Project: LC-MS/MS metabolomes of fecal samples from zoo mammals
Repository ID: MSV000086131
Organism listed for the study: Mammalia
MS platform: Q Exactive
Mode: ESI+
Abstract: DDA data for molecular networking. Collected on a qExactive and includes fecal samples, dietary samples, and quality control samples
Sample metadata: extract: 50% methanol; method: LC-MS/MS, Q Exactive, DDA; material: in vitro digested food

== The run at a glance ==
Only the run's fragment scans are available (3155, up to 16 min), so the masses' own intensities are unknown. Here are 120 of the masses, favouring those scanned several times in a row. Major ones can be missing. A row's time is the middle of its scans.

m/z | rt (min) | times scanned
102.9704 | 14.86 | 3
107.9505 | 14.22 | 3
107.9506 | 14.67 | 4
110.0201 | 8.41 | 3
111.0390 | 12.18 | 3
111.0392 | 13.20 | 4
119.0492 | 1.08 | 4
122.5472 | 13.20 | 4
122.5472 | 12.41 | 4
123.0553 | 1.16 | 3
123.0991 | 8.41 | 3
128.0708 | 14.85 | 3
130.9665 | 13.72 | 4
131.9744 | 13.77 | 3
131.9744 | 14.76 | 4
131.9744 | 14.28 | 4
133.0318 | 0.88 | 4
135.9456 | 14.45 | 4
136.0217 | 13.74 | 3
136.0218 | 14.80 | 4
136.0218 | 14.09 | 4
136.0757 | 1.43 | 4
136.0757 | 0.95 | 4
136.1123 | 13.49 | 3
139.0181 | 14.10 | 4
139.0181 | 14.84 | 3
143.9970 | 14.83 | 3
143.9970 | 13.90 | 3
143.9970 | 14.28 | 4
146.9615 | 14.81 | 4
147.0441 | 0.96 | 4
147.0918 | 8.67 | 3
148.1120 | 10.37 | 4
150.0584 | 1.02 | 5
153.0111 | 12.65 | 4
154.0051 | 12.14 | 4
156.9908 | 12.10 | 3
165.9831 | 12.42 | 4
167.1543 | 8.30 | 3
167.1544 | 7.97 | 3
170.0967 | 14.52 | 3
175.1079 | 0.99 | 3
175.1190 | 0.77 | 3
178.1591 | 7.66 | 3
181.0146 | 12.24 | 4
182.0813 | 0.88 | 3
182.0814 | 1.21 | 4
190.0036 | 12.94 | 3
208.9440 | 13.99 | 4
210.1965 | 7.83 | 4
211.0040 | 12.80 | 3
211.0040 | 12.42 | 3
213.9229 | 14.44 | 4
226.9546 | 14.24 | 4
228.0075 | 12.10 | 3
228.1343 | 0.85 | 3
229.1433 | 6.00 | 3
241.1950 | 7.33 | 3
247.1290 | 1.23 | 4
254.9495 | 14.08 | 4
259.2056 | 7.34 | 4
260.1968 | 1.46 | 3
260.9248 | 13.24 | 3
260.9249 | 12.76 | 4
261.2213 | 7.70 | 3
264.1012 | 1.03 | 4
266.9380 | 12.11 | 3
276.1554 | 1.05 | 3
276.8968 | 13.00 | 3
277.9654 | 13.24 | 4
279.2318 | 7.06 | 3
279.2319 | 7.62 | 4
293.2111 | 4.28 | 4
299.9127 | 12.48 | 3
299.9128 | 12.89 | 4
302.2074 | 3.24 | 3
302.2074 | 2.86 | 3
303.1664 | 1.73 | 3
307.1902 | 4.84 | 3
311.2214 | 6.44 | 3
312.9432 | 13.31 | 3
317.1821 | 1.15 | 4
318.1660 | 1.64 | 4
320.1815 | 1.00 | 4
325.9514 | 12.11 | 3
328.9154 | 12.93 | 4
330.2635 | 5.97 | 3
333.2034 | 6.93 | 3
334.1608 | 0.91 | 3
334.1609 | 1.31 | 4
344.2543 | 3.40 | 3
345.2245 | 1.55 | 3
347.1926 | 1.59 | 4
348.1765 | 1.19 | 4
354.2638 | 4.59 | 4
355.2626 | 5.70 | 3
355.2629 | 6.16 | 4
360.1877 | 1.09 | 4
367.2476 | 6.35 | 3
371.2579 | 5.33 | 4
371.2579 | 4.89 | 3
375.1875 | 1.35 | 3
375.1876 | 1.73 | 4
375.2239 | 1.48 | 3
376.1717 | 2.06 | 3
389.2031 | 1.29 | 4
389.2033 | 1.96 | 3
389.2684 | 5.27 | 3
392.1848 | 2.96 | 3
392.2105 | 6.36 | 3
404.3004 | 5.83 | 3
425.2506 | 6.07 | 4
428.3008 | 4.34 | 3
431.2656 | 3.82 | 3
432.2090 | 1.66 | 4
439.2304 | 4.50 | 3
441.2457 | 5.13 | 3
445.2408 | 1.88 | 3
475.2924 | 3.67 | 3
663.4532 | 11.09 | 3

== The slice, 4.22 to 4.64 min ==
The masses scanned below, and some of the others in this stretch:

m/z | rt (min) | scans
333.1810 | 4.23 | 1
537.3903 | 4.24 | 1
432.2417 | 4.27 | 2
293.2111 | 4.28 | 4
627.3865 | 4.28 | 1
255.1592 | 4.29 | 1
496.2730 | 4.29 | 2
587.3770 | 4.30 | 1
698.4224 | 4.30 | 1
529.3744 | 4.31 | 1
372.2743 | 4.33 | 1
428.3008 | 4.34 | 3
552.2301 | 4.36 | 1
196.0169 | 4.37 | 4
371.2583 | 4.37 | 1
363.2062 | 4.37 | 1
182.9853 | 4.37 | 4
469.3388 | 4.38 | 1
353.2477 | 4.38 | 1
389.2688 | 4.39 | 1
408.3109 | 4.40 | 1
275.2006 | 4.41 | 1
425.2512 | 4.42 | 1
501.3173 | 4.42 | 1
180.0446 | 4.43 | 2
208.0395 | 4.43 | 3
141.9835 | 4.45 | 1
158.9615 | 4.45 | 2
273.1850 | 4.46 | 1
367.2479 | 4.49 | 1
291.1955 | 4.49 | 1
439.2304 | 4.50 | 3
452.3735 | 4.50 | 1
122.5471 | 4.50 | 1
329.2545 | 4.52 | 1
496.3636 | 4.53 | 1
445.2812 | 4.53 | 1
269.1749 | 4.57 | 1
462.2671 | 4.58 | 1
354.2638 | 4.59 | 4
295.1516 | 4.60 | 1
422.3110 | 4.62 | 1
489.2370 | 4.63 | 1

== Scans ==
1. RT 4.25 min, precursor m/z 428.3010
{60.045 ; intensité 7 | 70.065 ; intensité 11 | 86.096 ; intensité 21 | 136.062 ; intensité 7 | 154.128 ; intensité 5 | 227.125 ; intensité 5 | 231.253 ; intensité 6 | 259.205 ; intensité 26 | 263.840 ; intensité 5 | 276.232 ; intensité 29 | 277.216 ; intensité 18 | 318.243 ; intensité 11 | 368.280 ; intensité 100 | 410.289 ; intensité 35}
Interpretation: Ion formula probably C23H42NO6+. (p = 0.66).
Annotated peaks:
  m/z 410.289 C23H40NO5+
  m/z 368.280 C21H38NO4+
  m/z 318.243 C20H32NO2+
  m/z 277.216 C18H29O2+
  m/z 276.232 C18H30NO+
  m/z 86.096 C5H12N+
  m/z 70.065 C4H8N+
  m/z 60.045 C2H6NO+

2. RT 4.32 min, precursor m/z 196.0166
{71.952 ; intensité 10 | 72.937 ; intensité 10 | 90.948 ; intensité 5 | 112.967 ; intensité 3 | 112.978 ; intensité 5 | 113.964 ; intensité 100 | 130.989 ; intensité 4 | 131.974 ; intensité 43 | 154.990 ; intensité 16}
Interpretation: Likely inorganic or metal-containing ion. (p = 0.80)

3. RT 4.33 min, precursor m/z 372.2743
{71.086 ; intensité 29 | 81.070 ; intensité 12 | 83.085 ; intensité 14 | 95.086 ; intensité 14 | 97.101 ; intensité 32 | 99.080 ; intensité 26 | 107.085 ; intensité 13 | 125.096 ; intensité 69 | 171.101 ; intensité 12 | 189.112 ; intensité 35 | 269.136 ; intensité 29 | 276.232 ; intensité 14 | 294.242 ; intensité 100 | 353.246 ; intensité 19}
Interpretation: Ion C20H38NO5+, likely [M+H]+ of C20H37NO5; structure open. (p = 0.76).
Annotated peaks:
  m/z 294.242 C18H32NO2+
  m/z 276.232 C18H30NO+
  m/z 189.112 C9H17O4+
  m/z 171.101 C9H15O3+
  m/z 125.096 C8H13O+
  m/z 107.085 C8H11+
  m/z 99.080 C6H11O+
  m/z 97.101 C7H13+
  m/z 95.086 C7H11+
  m/z 83.085 C6H11+
  m/z 81.070 C6H9+
  m/z 71.086 C5H11+

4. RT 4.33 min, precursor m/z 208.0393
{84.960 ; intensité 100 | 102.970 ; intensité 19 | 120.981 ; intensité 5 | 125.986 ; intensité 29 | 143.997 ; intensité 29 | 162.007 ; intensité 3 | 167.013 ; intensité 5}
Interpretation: Likely calcium adduct ion: CaC7H10N3O2+. (p = 0.80)

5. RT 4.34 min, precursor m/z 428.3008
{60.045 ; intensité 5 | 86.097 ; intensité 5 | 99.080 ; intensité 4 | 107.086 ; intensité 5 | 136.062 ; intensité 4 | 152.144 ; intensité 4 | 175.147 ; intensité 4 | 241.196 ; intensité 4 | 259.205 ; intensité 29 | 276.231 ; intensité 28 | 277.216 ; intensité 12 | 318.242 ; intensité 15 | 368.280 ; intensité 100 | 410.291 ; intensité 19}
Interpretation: Ion formula C23H42NO6+; adduct and structure open. (p = 0.99).
Annotated peaks:
  m/z 410.291 C23H40NO5+
  m/z 368.280 C21H38NO4+
  m/z 318.242 C20H32NO2+
  m/z 277.216 C18H29O2+
  m/z 276.231 C18H30NO+
  m/z 152.144 C10H18N+
  m/z 107.086 C8H11+
  m/z 99.080 C6H11O+
  m/z 86.097 C5H12N+
  m/z 60.045 C2H6NO+

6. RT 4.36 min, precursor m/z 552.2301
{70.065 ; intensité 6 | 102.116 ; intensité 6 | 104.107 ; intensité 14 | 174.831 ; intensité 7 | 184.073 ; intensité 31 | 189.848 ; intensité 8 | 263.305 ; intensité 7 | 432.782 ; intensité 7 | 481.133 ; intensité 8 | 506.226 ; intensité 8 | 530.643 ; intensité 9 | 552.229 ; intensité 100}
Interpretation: Small ions: 104.107 C5H14NO+, 70.065 C4H8N+. Possible markers: 104.107 (choline), 70.065 (proline immonium). Ranked ion formulas (unconfirmed): C35H35ClNO3+, score 0.24.

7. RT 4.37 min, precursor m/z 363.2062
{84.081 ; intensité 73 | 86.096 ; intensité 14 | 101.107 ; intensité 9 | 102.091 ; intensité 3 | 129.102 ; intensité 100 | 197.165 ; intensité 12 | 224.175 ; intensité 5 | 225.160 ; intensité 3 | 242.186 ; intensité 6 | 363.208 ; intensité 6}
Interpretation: Ion C15H31N4O4S+, likely [M+H]+ of C15H30N4O4S; structure open. (p = 0.96).
Ranked candidates for C15H30N4O4S [M+H]+:
  Lys-Leu-Cys, CC(C)CC(NC(=O)C(N)CCCCN)C(=O)NC(CS)C(=O)O 27%
  not listed 73%
Annotated peaks:
  m/z 363.208 C15H31N4O4S+ precursor
  m/z 242.186 C12H24N3O2+
  m/z 224.175 C12H22N3O+
  m/z 197.165 C11H21N2O+
  m/z 129.102 C6H13N2O+
  m/z 101.107 C5H13N2+
  m/z 86.096 C5H12N+
  m/z 84.081 C5H10N+

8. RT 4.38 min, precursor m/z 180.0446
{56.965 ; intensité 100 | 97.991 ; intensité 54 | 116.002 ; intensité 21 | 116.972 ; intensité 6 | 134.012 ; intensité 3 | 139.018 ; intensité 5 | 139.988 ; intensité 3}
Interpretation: Likely calcium adduct ion: CaC6H10N3O+. (p = 0.94)

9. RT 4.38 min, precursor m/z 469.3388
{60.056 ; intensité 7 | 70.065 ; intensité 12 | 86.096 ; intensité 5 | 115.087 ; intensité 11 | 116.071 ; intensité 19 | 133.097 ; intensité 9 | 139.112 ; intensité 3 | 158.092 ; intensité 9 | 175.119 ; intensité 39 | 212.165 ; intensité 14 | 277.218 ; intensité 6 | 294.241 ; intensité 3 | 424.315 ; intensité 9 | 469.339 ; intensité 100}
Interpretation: Ion formula probably C24H45N4O5+. (p = 0.55).
Annotated peaks:
  m/z 469.339 C24H45N4O5+ precursor
  m/z 212.165 C12H22NO2+
  m/z 175.119 C6H15N4O2+
  m/z 158.092 C6H12N3O2+
  m/z 139.112 C9H15O+
  m/z 133.097 C5H13N2O2+
  m/z 116.071 C5H10NO2+
  m/z 115.087 C5H11N2O+
  m/z 86.096 C5H12N+
  m/z 70.065 C4H8N+

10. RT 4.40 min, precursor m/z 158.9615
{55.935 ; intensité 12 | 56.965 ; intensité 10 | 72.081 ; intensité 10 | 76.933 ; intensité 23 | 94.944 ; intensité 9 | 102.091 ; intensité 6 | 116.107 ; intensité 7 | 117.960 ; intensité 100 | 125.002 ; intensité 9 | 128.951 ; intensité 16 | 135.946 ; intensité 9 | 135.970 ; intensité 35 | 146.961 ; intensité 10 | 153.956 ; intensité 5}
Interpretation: Likely salt cluster ion. (p = 0.80)

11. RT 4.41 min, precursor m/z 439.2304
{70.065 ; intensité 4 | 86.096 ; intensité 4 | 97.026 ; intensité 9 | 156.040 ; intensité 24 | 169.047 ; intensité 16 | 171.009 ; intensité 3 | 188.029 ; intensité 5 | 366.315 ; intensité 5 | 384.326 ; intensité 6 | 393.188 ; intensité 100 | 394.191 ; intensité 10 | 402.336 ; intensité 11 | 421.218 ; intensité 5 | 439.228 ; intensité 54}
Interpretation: Ion formula probably C21H36NaO8+. This scan alone may not settle the call. (p = 0.69).
Annotated peaks:
  m/z 439.228 C21H36NaO8+ precursor
  m/z 393.188 C19H30NaO7+
  m/z 169.047 C6H10NaO4+
  m/z 97.026 C3H6NaO2+

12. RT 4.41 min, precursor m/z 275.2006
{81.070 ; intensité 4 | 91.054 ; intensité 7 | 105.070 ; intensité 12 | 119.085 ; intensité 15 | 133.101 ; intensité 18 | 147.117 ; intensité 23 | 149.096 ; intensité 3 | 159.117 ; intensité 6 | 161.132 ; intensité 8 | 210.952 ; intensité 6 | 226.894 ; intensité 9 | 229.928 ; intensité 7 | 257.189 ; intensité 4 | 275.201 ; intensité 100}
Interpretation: Ion formula C18H27O2+; adduct and structure open. (p = 1.00).
Annotated peaks:
  m/z 275.201 C18H27O2+ precursor
  m/z 257.189 C18H25O+
  m/z 161.132 C12H17+
  m/z 159.117 C12H15+
  m/z 149.096 C10H13O+
  m/z 147.117 C11H15+
  m/z 133.101 C10H13+
  m/z 119.085 C9H11+
  m/z 105.070 C8H9+
  m/z 91.054 C7H7+
  m/z 81.070 C6H9+

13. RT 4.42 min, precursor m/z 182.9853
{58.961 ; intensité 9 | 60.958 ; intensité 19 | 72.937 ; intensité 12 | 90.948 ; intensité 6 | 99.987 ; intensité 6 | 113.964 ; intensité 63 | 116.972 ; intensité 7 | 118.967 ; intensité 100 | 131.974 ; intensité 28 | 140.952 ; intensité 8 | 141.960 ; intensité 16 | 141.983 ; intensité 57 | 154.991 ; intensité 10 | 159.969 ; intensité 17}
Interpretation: Likely inorganic or metal-containing ion. (p = 0.80)

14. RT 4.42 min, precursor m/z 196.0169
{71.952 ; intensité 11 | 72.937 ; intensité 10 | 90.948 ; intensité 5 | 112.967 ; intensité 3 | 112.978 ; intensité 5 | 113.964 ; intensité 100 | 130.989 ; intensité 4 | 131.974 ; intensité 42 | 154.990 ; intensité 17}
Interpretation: Likely inorganic or metal-containing ion. (p = 0.80)

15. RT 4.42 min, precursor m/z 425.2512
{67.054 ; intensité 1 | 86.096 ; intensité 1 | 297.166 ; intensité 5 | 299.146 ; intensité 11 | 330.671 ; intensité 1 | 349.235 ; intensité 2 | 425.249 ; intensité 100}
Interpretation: Small ions: 86.096 C5H12N+, 67.054 C5H7+.

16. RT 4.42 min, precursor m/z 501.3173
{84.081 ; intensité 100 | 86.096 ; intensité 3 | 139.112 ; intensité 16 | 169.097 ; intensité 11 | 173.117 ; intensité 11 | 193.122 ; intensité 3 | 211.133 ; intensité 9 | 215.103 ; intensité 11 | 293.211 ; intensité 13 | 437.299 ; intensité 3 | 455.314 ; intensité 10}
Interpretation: Ranked ion formulas (unconfirmed): C25H45N2O8+, score 0.80. If right, neutral C25H44N2O8, [M+H]+. If C25H45N2O8+: assigned product ions: 293.211 C18H29O3+, 215.103 C9H15N2O4+, 211.133 C12H19O3+, 173.117 C9H17O3+, 169.097 C8H13N2O2+, 139.112 C9H15O+, 84.081 C5H10N+.

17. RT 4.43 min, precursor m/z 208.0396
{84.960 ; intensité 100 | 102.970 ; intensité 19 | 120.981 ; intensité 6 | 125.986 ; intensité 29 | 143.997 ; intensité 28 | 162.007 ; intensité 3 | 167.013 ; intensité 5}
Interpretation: Likely calcium adduct ion: CaC7H10N3O2+. (p = 0.80)

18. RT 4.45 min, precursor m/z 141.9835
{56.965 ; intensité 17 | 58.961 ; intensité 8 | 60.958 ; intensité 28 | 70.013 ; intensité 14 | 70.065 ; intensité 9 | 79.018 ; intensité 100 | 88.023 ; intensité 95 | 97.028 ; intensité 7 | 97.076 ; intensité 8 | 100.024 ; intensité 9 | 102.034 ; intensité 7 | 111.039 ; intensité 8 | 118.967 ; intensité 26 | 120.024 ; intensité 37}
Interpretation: Small ions: 79.018 C5H3O+.

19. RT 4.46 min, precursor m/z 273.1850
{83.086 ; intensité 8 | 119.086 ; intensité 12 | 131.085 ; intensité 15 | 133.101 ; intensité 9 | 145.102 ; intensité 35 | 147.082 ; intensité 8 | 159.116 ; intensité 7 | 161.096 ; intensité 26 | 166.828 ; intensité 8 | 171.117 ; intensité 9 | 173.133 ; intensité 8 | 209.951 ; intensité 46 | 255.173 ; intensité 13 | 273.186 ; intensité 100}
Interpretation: Ion formula probably C18H25O2+. (p = 0.74).
Annotated peaks:
  m/z 273.186 C18H25O2+ precursor
  m/z 173.133 C13H17+
  m/z 171.117 C13H15+
  m/z 161.096 C11H13O+
  m/z 159.116 C12H15+
  m/z 145.102 C11H13+
  m/z 133.101 C10H13+
  m/z 131.085 C10H11+
  m/z 119.086 C9H11+
  m/z 83.086 C6H11+

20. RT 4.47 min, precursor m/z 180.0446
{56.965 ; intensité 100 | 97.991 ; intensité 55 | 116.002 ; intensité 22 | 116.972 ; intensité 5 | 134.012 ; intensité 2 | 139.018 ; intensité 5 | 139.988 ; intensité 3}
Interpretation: Likely calcium adduct ion: CaC6H10N3O+. (p = 0.94)

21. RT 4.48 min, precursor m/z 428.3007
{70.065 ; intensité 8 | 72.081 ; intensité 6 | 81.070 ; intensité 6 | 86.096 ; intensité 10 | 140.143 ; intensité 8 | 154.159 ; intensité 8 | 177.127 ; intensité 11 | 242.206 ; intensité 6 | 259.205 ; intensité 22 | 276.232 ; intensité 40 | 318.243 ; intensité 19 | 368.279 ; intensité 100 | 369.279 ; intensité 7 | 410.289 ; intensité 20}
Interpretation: Ion formula probably C23H42NO6+. (p = 0.66).
Annotated peaks:
  m/z 368.279 C21H38NO4+
  m/z 318.243 C20H32NO2+
  m/z 276.232 C18H30NO+
  m/z 177.127 C12H17O+
  m/z 154.159 C10H20N+
  m/z 140.143 C9H18N+
  m/z 86.096 C5H12N+
  m/z 81.070 C6H9+
  m/z 72.081 C4H10N+
  m/z 70.065 C4H8N+

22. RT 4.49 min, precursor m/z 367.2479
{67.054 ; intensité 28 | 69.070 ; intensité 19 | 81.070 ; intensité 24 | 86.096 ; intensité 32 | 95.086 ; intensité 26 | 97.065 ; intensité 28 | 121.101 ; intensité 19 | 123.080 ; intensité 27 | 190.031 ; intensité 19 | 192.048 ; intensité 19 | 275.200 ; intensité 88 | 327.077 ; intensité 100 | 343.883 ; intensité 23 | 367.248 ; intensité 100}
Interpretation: Small ions: 121.101 C9H13+, 97.065 C6H9O+, 95.086 C7H11+, 86.096 C5H12N+, 81.070 C6H9+, 69.070 C5H9+, 67.054 C5H7+. Possible markers: 86.096 (leucine or isoleucine immonium).

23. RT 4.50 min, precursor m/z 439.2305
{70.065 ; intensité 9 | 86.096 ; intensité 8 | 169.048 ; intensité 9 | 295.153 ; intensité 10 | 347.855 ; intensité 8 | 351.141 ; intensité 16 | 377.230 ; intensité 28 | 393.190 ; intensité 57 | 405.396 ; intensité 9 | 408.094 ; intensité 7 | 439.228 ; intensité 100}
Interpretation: Small ions: 86.096 C5H12N+, 70.065 C4H8N+. Possible markers: 70.065 (proline immonium).

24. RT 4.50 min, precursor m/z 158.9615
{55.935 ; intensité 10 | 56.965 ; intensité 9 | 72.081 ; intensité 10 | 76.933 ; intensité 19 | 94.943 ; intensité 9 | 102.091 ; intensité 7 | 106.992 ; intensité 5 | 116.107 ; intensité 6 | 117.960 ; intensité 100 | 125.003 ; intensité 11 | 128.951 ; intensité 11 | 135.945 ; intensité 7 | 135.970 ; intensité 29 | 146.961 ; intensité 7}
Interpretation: Likely salt cluster ion. (p = 0.80)

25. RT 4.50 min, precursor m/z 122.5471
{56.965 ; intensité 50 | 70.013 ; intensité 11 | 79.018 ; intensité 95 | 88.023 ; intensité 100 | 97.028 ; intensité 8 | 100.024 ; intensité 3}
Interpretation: Not annotated.

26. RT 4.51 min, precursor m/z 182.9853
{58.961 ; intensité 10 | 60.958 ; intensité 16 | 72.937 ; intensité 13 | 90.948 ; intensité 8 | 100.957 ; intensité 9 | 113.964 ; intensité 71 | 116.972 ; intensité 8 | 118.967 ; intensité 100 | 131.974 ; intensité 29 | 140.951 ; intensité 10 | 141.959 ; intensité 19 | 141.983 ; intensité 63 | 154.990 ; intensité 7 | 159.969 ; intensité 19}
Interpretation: Likely inorganic or metal-containing ion. (p = 0.80)

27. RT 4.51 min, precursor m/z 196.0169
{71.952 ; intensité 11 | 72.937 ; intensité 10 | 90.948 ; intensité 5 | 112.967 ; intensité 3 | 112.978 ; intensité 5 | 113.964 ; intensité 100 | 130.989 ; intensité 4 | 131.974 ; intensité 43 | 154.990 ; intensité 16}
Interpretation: Likely inorganic or metal-containing ion. (p = 0.80)

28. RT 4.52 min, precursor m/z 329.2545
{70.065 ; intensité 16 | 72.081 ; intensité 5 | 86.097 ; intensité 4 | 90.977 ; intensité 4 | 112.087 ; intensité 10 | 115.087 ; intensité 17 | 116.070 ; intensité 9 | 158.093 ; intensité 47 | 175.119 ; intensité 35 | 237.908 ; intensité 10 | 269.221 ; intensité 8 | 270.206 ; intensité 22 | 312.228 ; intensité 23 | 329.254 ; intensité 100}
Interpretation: Formula C16H32N4O3, ion [M+H]+. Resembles C10:0 N-Acyl Arginine (CCCCCCCCCC(=O)NC(CCCN=C(N)N)C(=O)O) but not peak for peak; possibly an isomer.
Annotated peaks:
  m/z 329.254 C16H33N4O3+ precursor
  m/z 312.228 C16H30N3O3+
  m/z 270.206 C15H28NO3+
  m/z 175.119 C6H15N4O2+
  m/z 158.093 C6H12N3O2+
  m/z 116.070 C5H10NO2+
  m/z 115.087 C5H11N2O+
  m/z 112.087 C5H10N3+
  m/z 72.081 C4H10N+
  m/z 70.065 C4H8N+

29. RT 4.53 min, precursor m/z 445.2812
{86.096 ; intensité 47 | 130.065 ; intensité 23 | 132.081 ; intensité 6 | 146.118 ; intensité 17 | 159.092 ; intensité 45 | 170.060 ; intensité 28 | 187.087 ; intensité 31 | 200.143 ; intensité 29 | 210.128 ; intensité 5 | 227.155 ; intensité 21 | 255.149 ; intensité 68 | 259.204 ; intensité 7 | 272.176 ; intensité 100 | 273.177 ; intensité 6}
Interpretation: Ion C24H37N4O4+, likely [M+H]+ of C24H36N4O4; structure open. (p = 0.98).
Annotated peaks:
  m/z 272.176 C16H22N3O+
  m/z 255.149 C16H19N2O+
  m/z 227.155 C15H19N2+
  m/z 210.128 C15H16N+
  m/z 200.143 C14H18N+
  m/z 187.087 C11H11N2O+
  m/z 170.060 C11H8NO+
  m/z 159.092 C10H11N2+
  m/z 146.118 C7H16NO2+
  m/z 132.081 C9H10N+
  m/z 130.065 C9H8N+
  m/z 86.096 C5H12N+

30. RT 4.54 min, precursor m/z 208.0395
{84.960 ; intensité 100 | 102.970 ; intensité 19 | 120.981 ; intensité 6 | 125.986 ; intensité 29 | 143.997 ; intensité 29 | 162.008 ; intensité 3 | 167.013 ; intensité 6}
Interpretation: Likely calcium adduct ion: CaC7H10N3O2+. (p = 0.80)

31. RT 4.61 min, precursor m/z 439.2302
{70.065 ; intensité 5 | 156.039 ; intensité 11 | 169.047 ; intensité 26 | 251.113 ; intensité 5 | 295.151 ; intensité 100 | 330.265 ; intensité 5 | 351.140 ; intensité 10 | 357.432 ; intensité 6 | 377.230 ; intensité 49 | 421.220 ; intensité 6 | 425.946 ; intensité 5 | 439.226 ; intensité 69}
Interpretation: Ranked ion formulas (unconfirmed): C21H36NaO8+, score 0.69. If right, neutral C21H36O8, [M+Na]+. If C21H36NaO8+: fragments: 421.220 C21H34NaO7+, 377.230 C20H34NaO5+, 295.151 C14H24NaO5+, 251.113 C10H19O7+, 169.047 C6H10NaO4+.

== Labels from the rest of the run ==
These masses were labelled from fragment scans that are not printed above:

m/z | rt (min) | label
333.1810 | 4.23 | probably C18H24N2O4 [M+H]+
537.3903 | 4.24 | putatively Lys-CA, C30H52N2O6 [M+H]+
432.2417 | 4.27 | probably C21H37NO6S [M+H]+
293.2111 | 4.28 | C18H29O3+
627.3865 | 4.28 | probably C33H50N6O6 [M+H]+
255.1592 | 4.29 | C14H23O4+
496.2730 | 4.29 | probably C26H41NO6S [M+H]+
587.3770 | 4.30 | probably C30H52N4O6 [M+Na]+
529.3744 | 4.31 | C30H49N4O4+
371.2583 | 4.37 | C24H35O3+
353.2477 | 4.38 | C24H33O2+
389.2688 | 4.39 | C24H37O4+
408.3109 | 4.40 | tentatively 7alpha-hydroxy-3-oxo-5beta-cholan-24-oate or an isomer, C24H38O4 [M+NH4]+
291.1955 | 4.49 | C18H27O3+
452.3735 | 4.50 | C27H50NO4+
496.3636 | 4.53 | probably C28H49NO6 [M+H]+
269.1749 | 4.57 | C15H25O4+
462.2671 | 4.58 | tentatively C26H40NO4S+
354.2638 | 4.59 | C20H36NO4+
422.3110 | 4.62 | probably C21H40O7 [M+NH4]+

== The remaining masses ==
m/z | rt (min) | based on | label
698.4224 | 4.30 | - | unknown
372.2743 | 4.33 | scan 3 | probably C20H37NO5 [M+H]+
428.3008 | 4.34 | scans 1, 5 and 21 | tentatively C23H42NO6+
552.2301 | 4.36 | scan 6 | unknown
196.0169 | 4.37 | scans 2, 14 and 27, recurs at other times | probably an inorganic or metal-containing ion (perhaps background, or a peak's tail)
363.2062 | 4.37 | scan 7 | probably C15H30N4O4S [M+H]+
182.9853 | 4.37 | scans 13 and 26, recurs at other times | probably an inorganic or metal-containing ion (perhaps background, or a peak's tail)
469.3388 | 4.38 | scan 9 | tentatively C24H45N4O5+
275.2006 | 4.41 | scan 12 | C18H27O2+
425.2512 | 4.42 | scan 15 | unknown
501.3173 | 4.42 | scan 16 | unknown
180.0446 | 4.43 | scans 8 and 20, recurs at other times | probably a calcium adduct ion (perhaps background, or a peak's tail)
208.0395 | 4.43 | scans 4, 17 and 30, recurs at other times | probably a calcium adduct ion (perhaps background, or a peak's tail)
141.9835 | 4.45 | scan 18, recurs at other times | unknown (perhaps background, or a peak's tail)
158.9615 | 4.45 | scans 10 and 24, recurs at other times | probably a salt cluster ion (perhaps background, or a peak's tail)
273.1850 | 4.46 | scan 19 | tentatively C18H25O2+
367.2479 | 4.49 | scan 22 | unknown
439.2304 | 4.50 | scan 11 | tentatively C21H36NaO8+
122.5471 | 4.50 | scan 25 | unknown
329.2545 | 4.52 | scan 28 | tentatively C10:0 N-Acyl Arginine or an isomer, C16H32N4O3 [M+H]+
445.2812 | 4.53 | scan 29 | probably C24H36N4O4 [M+H]+
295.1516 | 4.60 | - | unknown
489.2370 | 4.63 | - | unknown